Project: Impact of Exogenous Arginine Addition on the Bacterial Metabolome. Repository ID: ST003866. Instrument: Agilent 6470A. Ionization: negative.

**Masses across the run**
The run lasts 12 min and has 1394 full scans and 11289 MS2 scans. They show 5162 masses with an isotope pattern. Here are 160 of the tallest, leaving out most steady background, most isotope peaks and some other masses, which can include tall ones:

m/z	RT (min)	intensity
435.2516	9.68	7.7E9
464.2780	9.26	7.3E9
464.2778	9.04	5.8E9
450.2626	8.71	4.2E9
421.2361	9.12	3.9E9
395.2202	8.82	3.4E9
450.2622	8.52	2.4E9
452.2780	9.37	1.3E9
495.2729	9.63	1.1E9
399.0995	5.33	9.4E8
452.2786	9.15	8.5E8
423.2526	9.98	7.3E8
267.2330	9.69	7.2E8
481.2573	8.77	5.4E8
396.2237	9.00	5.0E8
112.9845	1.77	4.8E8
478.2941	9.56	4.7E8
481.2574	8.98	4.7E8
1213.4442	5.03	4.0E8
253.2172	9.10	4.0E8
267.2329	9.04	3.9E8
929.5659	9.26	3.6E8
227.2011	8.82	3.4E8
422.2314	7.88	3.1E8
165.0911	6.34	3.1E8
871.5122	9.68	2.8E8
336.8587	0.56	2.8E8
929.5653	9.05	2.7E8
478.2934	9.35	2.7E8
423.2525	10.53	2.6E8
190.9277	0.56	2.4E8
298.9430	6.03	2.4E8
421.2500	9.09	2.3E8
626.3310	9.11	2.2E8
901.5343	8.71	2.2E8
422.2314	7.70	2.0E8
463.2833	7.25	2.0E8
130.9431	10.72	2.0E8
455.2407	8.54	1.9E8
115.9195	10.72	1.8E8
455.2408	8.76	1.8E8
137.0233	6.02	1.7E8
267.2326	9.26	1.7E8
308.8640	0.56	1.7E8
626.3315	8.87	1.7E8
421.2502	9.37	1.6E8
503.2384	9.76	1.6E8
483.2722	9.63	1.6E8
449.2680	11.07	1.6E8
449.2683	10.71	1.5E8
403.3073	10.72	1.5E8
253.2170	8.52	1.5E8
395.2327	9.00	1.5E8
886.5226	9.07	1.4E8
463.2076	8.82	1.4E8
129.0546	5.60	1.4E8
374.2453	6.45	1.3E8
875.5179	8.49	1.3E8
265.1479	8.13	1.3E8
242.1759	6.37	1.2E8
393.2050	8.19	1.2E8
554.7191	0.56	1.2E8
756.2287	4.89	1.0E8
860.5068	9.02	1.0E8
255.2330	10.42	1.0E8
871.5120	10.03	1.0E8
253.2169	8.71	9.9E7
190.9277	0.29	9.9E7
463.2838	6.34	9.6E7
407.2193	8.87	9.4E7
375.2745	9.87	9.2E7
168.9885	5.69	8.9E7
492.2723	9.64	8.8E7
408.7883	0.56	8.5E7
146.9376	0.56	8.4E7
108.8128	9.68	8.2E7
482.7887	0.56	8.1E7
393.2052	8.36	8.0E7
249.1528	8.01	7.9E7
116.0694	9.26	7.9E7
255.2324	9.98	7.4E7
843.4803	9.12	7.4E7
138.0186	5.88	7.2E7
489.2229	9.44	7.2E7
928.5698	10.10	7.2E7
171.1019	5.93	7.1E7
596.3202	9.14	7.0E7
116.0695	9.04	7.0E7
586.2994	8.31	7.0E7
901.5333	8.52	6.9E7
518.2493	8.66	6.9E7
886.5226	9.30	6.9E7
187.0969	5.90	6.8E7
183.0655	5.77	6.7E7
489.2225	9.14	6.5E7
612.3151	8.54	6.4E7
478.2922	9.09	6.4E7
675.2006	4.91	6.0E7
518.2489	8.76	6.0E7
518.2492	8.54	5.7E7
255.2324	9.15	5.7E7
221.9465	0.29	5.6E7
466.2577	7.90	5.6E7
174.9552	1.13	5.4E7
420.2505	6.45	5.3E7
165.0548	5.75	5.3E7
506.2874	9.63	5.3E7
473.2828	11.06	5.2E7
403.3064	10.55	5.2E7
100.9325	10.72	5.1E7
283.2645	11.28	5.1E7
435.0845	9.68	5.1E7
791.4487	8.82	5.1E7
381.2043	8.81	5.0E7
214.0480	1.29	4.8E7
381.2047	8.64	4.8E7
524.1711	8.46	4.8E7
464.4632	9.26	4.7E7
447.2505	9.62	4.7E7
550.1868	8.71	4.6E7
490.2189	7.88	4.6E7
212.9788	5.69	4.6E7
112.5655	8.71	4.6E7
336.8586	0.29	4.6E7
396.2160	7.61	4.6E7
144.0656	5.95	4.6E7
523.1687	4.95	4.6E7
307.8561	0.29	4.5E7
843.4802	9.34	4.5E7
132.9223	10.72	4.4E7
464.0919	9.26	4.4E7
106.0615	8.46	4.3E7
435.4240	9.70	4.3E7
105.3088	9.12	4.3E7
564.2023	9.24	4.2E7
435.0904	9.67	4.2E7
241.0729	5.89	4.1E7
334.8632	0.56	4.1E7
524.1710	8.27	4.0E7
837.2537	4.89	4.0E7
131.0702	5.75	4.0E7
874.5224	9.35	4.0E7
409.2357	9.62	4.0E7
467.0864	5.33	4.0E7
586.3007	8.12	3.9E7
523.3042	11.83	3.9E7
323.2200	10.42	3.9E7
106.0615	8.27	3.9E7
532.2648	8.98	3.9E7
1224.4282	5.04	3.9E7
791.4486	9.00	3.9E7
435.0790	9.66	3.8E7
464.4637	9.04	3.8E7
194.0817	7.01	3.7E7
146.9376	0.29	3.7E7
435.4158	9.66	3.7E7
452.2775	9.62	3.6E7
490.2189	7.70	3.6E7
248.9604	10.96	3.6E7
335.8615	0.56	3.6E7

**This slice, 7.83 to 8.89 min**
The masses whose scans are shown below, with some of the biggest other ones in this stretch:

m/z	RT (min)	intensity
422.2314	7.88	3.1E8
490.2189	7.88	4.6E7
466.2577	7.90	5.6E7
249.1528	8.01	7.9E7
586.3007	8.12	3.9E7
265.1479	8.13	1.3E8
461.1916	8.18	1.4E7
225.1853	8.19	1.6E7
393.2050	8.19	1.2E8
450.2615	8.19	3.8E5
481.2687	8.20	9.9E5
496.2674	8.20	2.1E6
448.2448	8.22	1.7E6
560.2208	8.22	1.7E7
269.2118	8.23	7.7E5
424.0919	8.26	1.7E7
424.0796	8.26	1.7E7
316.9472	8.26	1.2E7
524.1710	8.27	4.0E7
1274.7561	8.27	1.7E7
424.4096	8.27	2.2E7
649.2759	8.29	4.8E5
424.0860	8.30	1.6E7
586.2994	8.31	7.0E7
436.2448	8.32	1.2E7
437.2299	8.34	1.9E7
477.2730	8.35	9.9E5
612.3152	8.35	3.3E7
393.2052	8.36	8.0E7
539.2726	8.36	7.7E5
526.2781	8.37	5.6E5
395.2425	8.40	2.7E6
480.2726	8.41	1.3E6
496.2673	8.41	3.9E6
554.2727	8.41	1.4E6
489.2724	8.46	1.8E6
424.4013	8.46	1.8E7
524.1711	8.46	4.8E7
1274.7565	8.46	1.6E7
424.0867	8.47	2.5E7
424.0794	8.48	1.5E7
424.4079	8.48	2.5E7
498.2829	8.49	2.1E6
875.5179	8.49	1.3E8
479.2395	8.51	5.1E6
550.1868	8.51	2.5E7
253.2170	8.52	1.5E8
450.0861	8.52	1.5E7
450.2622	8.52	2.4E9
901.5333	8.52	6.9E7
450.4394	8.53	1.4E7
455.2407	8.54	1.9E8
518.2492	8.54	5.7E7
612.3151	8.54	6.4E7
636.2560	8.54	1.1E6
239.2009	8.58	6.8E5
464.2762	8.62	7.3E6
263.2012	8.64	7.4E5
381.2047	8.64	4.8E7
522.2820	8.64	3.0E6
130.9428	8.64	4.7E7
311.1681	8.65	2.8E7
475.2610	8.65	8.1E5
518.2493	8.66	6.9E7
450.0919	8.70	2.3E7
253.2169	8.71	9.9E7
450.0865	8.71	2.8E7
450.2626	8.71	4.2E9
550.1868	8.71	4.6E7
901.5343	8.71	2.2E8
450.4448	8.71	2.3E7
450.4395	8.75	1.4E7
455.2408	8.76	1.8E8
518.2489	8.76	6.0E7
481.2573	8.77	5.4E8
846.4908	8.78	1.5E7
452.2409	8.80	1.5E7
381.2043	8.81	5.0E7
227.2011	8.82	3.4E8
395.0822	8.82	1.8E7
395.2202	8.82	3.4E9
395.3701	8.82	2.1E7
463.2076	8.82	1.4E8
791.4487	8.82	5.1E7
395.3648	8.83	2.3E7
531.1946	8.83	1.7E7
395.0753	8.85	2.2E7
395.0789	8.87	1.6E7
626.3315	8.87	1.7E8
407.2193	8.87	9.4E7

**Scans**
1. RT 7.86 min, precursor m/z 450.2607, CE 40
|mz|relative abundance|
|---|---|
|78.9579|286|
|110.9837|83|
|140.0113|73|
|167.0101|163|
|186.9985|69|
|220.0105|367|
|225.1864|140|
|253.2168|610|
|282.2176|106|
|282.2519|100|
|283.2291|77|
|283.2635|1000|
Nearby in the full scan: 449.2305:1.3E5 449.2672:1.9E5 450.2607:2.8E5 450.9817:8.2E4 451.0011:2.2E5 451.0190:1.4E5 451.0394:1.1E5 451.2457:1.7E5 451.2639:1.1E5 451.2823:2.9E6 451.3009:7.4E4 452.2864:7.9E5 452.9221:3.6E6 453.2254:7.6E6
Tentatively the lipid LPE 16:1 (C21H42NO7P, [M-H]-). The spectrum may be mixed.
Peak formulas, by exact mass:
283.2635 = C18H35O2-
282.2176 = C13H33NO3P-
253.2168 = C16H29O2-
167.0101 = C4H8O5P-
140.0113 = C2H7NO4P-
110.9837 = CH4O4P-
78.9579 = O3P-

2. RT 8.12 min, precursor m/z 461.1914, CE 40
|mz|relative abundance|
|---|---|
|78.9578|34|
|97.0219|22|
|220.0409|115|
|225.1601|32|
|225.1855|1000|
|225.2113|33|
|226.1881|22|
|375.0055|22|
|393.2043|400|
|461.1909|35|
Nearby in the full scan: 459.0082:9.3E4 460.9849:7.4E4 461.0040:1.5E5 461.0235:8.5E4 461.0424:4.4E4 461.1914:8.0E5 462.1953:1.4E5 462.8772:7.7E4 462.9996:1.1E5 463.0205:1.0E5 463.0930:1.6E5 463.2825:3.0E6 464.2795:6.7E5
Likely formula C18H35O7P ([M-H+HCOONa]-, ion C19H35NaO9P-). Another ion of the same compound would help confirm this.
Peak formulas, by exact mass:
461.1909 = C19H35NaO9P- precursor
393.2043 = C18H34O7P- loss of CHNaO2
225.1855 = C14H25O2-

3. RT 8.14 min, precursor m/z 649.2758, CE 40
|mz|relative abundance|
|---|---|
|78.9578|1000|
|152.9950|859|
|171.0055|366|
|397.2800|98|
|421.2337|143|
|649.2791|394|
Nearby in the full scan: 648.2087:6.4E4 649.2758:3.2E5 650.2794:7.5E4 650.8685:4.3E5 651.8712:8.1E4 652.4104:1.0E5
Candidate ion formulas, none certain: C33H46O11P-, score 0.24. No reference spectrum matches.

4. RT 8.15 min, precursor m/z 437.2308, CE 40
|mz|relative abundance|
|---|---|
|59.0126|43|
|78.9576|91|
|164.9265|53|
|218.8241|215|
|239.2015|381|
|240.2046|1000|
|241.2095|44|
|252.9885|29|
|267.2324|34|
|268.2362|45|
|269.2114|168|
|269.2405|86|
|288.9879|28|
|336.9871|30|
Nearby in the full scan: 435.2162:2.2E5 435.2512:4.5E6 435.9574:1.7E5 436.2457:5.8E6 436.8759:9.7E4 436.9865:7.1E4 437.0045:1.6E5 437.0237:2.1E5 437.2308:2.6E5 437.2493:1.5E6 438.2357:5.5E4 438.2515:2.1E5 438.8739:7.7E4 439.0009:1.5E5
Ion formula probably C20H38O8P-. A better scan would help confirm this. Some main peaks are unassigned, so the spectrum may be mixed. The spectrum may be mixed.

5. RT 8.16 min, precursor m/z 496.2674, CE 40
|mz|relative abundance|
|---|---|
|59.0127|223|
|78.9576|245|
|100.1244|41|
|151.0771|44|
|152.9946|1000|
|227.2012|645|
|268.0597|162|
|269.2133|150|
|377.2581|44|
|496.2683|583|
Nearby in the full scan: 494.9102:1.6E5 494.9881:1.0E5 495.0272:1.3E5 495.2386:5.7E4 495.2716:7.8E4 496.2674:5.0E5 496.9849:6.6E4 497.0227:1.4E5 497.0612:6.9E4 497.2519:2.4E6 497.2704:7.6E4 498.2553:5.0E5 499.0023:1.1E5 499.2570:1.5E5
This mass peaks at the same time as that of scan 1, and the two masses fit one molecule, C21H42NO7P, as [M-H]- there and [M+HCOO]- here. So this ion is probably C22H43NO9P-.
Peak formulas, by exact mass:
496.2683 = C22H43NO9P- precursor
269.2133 = C19H27N-•
227.2012 = C14H27O2-
152.9946 = C3H6O5P-
78.9576 = O3P-
59.0127 = C2H3O2-

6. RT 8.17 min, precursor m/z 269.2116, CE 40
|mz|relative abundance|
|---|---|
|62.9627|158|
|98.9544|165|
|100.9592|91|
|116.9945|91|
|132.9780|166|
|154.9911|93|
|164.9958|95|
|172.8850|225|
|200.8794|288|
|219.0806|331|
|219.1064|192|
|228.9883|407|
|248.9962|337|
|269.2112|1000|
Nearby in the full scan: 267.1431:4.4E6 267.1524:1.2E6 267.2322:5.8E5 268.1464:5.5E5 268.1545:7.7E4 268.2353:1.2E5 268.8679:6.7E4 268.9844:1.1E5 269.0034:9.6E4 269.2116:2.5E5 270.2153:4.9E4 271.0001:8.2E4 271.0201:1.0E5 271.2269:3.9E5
Ion formula probably C16H29O3-. Possibly formed in the source. Some main peaks are unassigned, so the spectrum may be mixed. The spectrum may be mixed.

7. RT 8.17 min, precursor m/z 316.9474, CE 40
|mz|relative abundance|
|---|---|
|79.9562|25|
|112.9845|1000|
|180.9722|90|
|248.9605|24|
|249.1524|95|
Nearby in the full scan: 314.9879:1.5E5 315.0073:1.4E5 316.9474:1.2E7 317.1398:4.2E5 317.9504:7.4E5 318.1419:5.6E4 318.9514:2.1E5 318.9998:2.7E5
Probably not a sample metabolite as such: salt cluster ion, C5HO6F6Na2-.

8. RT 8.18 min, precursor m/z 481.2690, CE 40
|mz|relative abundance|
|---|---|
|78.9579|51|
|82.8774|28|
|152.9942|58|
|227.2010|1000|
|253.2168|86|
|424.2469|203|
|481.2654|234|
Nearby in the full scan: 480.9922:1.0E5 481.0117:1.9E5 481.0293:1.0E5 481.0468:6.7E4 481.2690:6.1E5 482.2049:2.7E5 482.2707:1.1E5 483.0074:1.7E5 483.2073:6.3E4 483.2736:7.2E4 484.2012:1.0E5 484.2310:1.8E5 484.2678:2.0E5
Likely formula C21H43N2O8P ([M-H]-, ion C21H42N2O8P-).
Peak formulas, by exact mass:
481.2654 = C21H42N2O8P- precursor
424.2469 = C19H39NO7P- loss of C2H3NO
253.2168 = C16H29O2-
227.2010 = C14H27O2-
78.9579 = O3P-
Ranked candidates for C21H43N2O8P [M-H]-:
CCCCCCCCCCCCCC(=O)OCC(COP(=O)(O)OCCN)OC(=O)NC (in silico) (0.13)
CCCCCCCCCCCCCC(=O)OCC(COP(=O)(O)OCCN)OC(=O)CN (in silico) (0.07)
something else (0.80)

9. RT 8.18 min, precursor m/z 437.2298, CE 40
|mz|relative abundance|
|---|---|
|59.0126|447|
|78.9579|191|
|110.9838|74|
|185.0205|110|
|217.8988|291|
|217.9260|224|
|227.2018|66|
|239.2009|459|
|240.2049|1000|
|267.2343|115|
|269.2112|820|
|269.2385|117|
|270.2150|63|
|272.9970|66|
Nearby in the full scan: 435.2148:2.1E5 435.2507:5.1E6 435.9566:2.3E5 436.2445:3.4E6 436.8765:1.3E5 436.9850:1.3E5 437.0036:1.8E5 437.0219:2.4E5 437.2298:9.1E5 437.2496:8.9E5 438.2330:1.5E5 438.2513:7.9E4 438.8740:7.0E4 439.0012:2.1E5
Likely formula C20H39O8P ([M-H]-, ion C20H38O8P-). Class: Glycerophospholipids. The spectrum may be mixed.
Peak formulas, by exact mass:
269.2112 = C16H29O3-
239.2009 = C15H27O2-
227.2018 = C14H27O2-
185.0205 = C4H10O6P-
110.9838 = CH4O4P-
78.9579 = O3P-
59.0126 = C2H3O2-

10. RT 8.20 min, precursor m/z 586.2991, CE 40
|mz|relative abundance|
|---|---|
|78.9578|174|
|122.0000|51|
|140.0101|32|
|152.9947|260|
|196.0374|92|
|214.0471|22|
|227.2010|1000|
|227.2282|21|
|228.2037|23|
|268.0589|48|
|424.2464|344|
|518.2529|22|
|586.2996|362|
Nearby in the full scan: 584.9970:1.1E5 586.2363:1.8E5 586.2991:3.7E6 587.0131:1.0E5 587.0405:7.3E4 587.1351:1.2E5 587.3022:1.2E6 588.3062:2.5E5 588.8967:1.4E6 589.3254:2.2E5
Ion formula probably C25H49NO12P-. Class: Glycerophospholipids.
Peak formulas, by exact mass:
586.2996 = C25H49NO12P- precursor
424.2464 = C19H39NO7P-
227.2010 = C14H27O2-
196.0374 = C5H11NO5P-
152.9947 = C3H6O5P-
122.0000 = C2H5NO3P-
78.9578 = O3P-

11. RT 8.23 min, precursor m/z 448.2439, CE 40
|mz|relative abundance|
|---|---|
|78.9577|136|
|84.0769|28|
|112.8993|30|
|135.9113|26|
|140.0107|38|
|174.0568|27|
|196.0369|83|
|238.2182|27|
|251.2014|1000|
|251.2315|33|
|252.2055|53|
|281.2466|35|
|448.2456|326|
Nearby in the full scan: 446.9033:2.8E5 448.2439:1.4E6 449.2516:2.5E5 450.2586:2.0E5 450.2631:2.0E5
lysophosphatidylethanolamine; LPE 16:2; C21H40NO7P; [M-H]-.
Peak formulas, by exact mass:
448.2456 = C21H39NO7P- precursor
251.2014 = C16H27O2-
196.0369 = C5H11NO5P-
78.9577 = O3P-

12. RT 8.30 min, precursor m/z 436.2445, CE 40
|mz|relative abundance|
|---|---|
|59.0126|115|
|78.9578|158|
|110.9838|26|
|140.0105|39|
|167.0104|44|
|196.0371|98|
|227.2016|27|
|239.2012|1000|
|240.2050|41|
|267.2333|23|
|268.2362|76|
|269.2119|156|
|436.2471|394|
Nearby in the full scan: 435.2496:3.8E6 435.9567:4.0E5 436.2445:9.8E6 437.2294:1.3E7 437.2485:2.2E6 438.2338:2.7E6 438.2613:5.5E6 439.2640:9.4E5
Level 3: LPE 15:1 | C20H40NO7P | [M-H]-.
Peak formulas, by exact mass:
436.2471 = C20H39NO7P- precursor
269.2119 = C16H29O3-
239.2012 = C15H27O2-
196.0371 = C5H11NO5P-
167.0104 = C4H8O5P-
78.9578 = O3P-
59.0126 = C2H3O2-

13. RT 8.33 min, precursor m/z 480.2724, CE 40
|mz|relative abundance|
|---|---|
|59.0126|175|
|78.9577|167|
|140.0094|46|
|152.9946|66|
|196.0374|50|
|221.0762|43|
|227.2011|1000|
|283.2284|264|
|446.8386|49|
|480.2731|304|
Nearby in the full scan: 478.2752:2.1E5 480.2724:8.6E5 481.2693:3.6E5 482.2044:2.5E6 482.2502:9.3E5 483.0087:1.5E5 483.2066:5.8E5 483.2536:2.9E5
Likely formula C22H44NO8P ([M-H]-, ion C22H43NO8P-). Class: Glycerophospholipids.
Peak formulas, by exact mass:
480.2731 = C22H43NO8P- precursor
283.2284 = C20H29N-•
227.2011 = C14H27O2-
196.0374 = C5H11NO5P-
152.9946 = C3H6O5P-
78.9577 = O3P-
59.0126 = C2H3O2-

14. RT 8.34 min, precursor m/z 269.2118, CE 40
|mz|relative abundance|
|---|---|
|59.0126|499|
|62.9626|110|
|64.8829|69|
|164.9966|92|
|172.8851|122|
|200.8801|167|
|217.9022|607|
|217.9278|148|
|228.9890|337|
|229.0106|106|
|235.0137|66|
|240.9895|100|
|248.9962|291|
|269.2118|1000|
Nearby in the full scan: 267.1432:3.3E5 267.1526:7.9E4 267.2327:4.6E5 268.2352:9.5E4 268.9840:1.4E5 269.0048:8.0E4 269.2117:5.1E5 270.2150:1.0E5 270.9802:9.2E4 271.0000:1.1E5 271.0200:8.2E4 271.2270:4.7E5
Composition C16H29O3-; not identified further. Possibly formed in the source.

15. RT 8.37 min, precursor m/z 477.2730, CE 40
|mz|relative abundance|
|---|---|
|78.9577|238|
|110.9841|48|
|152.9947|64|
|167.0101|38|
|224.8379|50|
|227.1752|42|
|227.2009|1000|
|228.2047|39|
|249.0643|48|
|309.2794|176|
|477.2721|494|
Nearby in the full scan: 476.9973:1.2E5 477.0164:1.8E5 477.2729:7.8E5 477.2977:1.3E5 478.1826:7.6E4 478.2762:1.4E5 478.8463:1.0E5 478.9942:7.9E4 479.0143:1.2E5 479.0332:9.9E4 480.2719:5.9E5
Candidate ion formulas, none certain: C22H42N2O7P-, score 0.10. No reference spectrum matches.

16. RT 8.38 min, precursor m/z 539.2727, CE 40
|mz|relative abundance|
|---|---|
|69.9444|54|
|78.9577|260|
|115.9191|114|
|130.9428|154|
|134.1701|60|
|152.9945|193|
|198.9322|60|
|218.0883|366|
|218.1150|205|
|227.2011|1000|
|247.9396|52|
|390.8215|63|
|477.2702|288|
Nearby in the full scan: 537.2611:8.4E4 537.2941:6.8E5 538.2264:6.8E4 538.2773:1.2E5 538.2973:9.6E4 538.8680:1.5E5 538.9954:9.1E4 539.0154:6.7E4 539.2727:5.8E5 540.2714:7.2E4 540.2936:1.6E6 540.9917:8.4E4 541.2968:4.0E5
Candidate ion formulas, none certain: C23H44N2O10P-, score 0.08. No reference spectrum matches.

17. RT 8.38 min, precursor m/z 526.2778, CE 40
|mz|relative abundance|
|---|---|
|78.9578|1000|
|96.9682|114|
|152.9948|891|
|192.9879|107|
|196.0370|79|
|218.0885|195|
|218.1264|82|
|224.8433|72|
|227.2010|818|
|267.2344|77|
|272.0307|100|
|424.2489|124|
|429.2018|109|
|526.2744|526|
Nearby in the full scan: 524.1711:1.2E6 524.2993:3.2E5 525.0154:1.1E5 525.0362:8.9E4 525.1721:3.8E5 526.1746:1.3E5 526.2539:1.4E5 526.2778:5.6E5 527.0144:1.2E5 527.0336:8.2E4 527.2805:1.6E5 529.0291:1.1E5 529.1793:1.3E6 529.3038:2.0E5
Ion formula probably C23H45NO10P-. Class: Glycerophospholipids.
Peak formulas, by exact mass:
526.2744 = C23H45NO10P- precursor
429.2018 = C21H34O7P-
272.0307 = C10H11NO6P-
227.2010 = C14H27O2-
196.0370 = C5H11NO5P-
152.9948 = C3H6O5P-
96.9682 = H2O4P-
78.9578 = O3P-

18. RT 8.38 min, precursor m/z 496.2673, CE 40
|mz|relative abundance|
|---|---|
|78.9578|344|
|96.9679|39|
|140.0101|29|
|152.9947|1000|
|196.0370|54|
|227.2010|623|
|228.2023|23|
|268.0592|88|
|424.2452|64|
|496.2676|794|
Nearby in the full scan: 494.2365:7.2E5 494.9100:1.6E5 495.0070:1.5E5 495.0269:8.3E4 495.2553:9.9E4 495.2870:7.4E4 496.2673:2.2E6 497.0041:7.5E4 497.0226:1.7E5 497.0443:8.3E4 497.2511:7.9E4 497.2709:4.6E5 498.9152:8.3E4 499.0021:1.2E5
Composition C22H43NO9P-; not identified further. Class: Glycerophospholipids.
Peak formulas, by exact mass:
496.2676 = C22H43NO9P- precursor
424.2452 = C19H39NO7P- loss of C3H4O2
227.2010 = C14H27O2-
196.0370 = C5H11NO5P-
152.9947 = C3H6O5P-
78.9578 = O3P-

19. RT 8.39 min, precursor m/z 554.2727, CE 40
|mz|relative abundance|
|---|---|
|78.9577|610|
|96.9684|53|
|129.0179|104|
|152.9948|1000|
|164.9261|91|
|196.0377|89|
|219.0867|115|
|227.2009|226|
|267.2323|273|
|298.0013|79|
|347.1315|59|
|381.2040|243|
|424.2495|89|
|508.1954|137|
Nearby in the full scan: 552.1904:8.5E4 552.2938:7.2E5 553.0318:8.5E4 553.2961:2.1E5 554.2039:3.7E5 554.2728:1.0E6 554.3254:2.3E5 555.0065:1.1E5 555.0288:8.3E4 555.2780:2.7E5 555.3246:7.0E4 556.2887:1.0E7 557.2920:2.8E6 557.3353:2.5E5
Likely formula C24H46NO11P ([M-H]-, ion C24H45NO11P-). Class: Glycerophospholipids.
Peak formulas, by exact mass:
381.2040 = C17H34O7P-
267.2323 = C17H31O2-
227.2009 = C14H27O2-
219.0867 = C9H15O6-
196.0377 = C5H11NO5P-
152.9948 = C3H6O5P-
129.0179 = C5H5O4-
96.9684 = H2O4P-
78.9577 = O3P-

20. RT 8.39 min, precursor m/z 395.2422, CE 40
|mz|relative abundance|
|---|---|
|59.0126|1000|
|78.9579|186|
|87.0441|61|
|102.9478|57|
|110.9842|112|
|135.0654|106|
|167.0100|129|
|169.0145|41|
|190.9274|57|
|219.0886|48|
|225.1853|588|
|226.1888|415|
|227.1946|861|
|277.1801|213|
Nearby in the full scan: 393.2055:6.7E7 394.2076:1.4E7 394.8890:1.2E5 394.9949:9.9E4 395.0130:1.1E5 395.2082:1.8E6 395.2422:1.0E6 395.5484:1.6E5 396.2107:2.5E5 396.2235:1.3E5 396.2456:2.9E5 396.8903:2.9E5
No formula scored well. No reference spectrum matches. The spectrum may be mixed.

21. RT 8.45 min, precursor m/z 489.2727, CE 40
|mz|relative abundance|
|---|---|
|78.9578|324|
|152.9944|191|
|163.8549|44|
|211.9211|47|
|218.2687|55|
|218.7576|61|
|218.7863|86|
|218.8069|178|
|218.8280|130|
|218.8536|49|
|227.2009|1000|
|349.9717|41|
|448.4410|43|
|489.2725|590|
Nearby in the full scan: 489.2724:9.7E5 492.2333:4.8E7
Candidate ion formulas, none certain: C21H47O8P2-, score 0.14. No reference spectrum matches.

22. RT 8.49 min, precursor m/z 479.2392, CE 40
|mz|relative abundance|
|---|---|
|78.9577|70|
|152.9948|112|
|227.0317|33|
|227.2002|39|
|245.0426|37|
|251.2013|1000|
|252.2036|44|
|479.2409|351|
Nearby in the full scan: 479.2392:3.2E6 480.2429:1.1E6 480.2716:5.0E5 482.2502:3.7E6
lysophosphatidylglycerol; LPG 16:2; C22H41O9P; [M-H]-.
Peak formulas, by exact mass:
479.2409 = C22H40O9P- precursor
251.2013 = C16H27O2-
152.9948 = C3H6O5P-
78.9577 = O3P-

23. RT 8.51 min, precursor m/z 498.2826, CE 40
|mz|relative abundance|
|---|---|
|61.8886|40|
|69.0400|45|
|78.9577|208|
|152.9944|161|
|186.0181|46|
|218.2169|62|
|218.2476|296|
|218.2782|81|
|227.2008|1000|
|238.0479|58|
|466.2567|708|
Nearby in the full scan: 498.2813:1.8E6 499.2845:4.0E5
Precursor ion composition C22H45NO9P-; no structure assigned.
Peak formulas, by exact mass:
466.2567 = C21H41NO8P- loss of CH4O
238.0479 = C7H13NO6P-
227.2008 = C14H27O2-
152.9944 = C3H6O5P-
78.9577 = O3P-

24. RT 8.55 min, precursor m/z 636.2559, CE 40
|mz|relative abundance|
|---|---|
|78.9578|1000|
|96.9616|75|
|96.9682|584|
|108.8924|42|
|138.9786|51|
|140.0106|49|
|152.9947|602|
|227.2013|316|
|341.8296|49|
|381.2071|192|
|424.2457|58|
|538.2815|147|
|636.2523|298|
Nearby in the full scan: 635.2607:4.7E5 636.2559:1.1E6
Candidate ion formulas, none certain: C31H43NO11P-, score 0.23. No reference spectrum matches.

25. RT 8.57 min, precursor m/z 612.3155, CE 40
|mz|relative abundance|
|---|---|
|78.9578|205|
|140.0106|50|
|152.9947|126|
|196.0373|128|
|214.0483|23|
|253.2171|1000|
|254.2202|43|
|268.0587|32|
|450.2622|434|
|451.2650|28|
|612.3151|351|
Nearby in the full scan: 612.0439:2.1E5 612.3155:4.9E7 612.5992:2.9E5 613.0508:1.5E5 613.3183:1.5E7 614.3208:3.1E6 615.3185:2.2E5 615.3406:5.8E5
Likely formula C27H52NO12P ([M-H]-, ion C27H51NO12P-). Class: Glycerophospholipids.
Peak formulas, by exact mass:
612.3151 = C27H51NO12P- precursor
450.2622 = C21H41NO7P-
253.2171 = C16H29O2-
196.0373 = C5H11NO5P-
152.9947 = C3H6O5P-
140.0106 = C2H7NO4P-
78.9578 = O3P-
Ranked candidates for C27H52NO12P [M-H]-:
CCCCCCC=CCCCCCCCC(=O)OCC(O)COP(=O)(O)OCCNCC1(O)OCC(O)C(O)C1O (in silico) (0.18)
CCCCCCC=CCCCCCCCC(=O)OC(COC1OC(CO)C(O)C(O)C1O)COP(=O)(O)OCCN (in silico) (0.03)
something else (0.79)

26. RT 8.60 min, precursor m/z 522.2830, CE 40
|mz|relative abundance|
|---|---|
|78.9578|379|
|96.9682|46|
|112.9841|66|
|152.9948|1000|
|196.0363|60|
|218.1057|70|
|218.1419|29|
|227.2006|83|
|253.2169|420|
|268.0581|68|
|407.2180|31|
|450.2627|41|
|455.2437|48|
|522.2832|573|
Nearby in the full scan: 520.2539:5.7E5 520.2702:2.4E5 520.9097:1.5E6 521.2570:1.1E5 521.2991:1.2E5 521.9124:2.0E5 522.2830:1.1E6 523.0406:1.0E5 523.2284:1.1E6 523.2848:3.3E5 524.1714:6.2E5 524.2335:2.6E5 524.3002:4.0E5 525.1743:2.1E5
Lipid LPS 18:1 (C24H46NO9P, [M-H]-); chains and positions are not fixed.
Peak formulas, by exact mass:
522.2832 = C24H45NO9P- precursor
450.2627 = C21H41NO7P- loss of C3H4O2
268.0581 = C8H15NO7P-
253.2169 = C16H29O2-
227.2006 = C14H27O2-
196.0363 = C5H11NO5P-
152.9948 = C3H6O5P-
96.9682 = H2O4P-
78.9578 = O3P-

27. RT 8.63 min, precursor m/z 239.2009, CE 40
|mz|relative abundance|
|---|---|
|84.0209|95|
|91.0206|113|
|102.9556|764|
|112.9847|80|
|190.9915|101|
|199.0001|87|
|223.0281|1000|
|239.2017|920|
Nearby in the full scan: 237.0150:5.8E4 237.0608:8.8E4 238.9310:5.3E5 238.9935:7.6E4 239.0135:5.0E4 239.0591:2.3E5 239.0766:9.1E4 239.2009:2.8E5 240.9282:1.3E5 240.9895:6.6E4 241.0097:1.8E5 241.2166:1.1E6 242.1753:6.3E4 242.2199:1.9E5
Ion formula probably C15H27O2-. Possibly formed in the source. Some main peaks are unassigned, so the spectrum may be mixed. The spectrum may be mixed.

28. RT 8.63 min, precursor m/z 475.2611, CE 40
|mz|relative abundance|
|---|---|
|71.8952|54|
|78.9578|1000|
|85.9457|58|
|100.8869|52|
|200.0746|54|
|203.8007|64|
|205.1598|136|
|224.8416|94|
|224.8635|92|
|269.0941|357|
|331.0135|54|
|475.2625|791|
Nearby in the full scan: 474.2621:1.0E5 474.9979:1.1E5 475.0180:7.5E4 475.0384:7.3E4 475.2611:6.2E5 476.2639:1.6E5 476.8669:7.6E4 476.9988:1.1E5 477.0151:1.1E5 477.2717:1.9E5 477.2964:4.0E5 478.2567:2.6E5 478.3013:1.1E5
Candidate ion formulas, none certain: C27H40O5P-, score 0.21. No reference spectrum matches.

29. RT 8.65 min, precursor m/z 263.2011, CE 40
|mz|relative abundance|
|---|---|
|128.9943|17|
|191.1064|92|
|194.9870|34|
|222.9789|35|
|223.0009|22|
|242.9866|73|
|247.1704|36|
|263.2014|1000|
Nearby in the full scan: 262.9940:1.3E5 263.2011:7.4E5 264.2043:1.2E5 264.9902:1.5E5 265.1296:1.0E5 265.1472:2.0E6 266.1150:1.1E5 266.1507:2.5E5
Likely formula C17H28O2 ([M-H]-, ion C17H27O2-).

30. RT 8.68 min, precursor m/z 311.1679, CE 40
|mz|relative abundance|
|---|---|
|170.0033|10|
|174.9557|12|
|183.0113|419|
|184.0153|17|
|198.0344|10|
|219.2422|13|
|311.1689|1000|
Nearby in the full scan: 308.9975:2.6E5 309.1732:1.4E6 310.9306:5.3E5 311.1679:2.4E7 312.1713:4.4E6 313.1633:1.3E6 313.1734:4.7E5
Likely formula C17H28O3S ([M-H]-, ion C17H27O3S-). Class: Benzene and substituted derivatives.
Peak formulas, by exact mass:
311.1689 = C17H27O3S- precursor
183.0113 = C8H7O3S-
Ranked candidates for C17H28O3S [M-H]-:
4-undecan-3-ylbenzenesulfonic acid, CCCCCCCCC(CC)c1ccc(S(=O)(=O)O)cc1 (0.13)
4-undecan-6-ylbenzenesulfonic acid, CCCCCC(CCCCC)c1ccc(S(=O)(=O)O)cc1 (0.11)
C11-LAS, CCCCCCC(CCCC)c1ccc(S(=O)(=O)O)cc1 (0.07)
4-undecan-2-ylbenzenesulfonic acid, CCCCCCCCCC(C)c1ccc(S(=O)(=O)O)cc1 (0.07)
something else (0.62)

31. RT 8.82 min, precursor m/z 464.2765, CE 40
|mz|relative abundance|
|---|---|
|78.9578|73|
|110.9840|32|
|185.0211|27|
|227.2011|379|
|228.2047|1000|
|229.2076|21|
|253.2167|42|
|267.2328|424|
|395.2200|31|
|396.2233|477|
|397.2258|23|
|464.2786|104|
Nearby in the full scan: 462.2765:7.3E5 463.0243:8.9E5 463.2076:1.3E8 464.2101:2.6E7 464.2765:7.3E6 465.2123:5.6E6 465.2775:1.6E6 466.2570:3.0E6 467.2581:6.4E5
Composition C22H43NO7P-; not identified further. Possibly formed in the source. Some main peaks are unassigned, so the spectrum may be mixed. The spectrum may be mixed.

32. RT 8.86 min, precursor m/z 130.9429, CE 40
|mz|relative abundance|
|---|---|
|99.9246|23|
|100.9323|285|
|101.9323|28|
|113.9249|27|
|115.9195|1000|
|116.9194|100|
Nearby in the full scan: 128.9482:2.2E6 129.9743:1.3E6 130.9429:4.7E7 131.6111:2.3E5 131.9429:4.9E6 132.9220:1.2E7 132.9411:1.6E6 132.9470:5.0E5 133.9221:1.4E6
Likely inorganic or metal-containing ion.

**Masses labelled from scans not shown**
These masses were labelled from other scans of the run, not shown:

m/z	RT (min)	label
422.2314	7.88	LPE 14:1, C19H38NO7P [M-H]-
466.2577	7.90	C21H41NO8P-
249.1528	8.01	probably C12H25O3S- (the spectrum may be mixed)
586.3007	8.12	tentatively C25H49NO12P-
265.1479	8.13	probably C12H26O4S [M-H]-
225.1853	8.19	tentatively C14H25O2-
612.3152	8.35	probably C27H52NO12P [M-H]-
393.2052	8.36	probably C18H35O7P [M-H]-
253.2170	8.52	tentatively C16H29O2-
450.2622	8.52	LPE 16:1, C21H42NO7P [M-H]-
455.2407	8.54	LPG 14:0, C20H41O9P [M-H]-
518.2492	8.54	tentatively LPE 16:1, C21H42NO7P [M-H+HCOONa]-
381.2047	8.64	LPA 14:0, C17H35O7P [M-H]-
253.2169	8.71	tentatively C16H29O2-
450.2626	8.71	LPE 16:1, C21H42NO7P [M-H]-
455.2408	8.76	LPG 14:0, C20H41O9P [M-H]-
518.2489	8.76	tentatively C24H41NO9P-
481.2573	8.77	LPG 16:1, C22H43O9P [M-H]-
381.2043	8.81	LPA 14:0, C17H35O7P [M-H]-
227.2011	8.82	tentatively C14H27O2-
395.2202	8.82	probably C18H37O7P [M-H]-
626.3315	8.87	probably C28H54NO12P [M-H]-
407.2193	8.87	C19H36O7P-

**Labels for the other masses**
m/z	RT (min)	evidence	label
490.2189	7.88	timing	probably [M-H+HCOONa]- of the molecule that gives 422.2314 (LPE 14:1)
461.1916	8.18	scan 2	probably C18H35O7P [M-H+HCOONa]-
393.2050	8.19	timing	probably [M-H]- of the molecule that gives 461.1916 (C18H35O7P)
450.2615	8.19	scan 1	tentatively LPE 16:1, C21H42NO7P [M-H]- (the spectrum may be mixed)
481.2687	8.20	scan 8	probably C21H43N2O8P [M-H]-
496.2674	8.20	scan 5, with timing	probably [M+HCOO]- of the molecule that gives 450.2615 (tentatively LPE 16:1)
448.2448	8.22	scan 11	LPE 16:2, C21H40NO7P [M-H]-
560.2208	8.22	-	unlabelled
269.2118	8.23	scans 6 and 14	tentatively C16H29O3- (the spectrum may be mixed)
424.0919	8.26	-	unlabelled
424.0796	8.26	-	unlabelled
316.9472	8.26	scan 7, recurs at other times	probably a salt cluster ion (perhaps background, or a peak's tail)
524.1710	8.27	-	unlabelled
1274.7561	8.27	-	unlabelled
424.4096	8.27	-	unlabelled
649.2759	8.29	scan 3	unlabelled
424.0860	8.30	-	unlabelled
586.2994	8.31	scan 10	tentatively C25H49NO12P-
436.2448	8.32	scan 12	LPE 15:1, C20H40NO7P [M-H]-
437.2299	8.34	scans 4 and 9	probably C20H39O8P [M-H]- (the spectrum may be mixed)
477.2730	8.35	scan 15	unlabelled
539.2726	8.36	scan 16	unlabelled
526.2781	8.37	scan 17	tentatively C23H45NO10P-
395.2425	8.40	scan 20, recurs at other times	unlabelled (perhaps background, or a peak's tail)
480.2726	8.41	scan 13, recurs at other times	probably C22H44NO8P [M-H]- (perhaps background, or a peak's tail)
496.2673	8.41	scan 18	C22H43NO9P-
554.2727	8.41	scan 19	probably C24H46NO11P [M-H]-
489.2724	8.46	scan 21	unlabelled
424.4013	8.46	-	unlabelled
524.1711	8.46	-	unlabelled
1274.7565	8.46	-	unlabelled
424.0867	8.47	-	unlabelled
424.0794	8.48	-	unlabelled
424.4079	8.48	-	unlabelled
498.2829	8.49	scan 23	C22H45NO9P-
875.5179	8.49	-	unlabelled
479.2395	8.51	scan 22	LPG 16:2, C22H41O9P [M-H]-
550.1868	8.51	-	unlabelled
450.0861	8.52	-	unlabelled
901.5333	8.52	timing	probably [2M-H]- of the molecule that gives 450.2622 (LPE 16:1)
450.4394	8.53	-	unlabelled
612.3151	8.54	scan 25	probably C27H52NO12P [M-H]-
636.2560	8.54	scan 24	unlabelled
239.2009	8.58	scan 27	tentatively C15H27O2- (the spectrum may be mixed)
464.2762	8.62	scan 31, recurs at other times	probably C22H43NO7P- (the spectrum may be mixed) (perhaps background, or a peak's tail)
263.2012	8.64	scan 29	probably C17H28O2 [M-H]-
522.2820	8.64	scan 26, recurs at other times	LPS 18:1, C24H46NO9P [M-H]- (perhaps background, or a peak's tail)
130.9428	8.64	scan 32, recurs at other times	probably an inorganic or metal-containing ion (perhaps background, or a peak's tail)
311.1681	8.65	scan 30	probably C17H28O3S [M-H]-
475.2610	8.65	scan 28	unlabelled
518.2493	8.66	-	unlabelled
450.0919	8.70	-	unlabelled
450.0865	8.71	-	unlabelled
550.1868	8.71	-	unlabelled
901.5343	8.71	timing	probably [2M-H]- of the molecule that gives 450.2626 (LPE 16:1)
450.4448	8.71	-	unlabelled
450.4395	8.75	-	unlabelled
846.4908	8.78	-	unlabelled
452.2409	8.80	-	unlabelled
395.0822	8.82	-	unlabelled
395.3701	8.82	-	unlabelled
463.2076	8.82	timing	probably [M-H+CH3COONa]- of the molecule that gives 381.2043 (LPA 14:0)
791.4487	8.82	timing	probably [2M-H]- of the molecule that gives 395.2202 (C18H37O7P)
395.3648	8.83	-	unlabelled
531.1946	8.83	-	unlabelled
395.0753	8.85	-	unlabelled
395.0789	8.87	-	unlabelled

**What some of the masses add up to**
- At 7.88 min, 2 masses probably come from one molecule, LPE 14:1 (C19H38NO7P): 422.2314 [M-H]- and 490.2189 [M-H+HCOONa]-.
- At 8.18 min, 2 masses probably come from one molecule, C18H35O7P: 461.1916 [M-H+HCOONa]- and 393.2050 [M-H]-.
- At 8.19 min, 2 masses probably come from one molecule, tentatively LPE 16:1 (C21H42NO7P): 450.2615 [M-H]- and 496.2674 [M+HCOO]-.
- At 8.52 min, 2 masses probably come from one molecule, LPE 16:1 (C21H42NO7P): 450.2622 [M-H]- and 901.5333 [2M-H]-.
- At 8.71 min, 2 masses probably come from one molecule, LPE 16:1 (C21H42NO7P): 450.2626 [M-H]- and 901.5343 [2M-H]-.
- At 8.81 min, 2 masses probably come from one molecule, LPA 14:0 (C17H35O7P): 381.2043 [M-H]- and 463.2076 [M-H+CH3COONa]-.
- At 8.82 min, 2 masses probably come from one molecule, C18H37O7P: 395.2202 [M-H]- and 791.4487 [2M-H]-.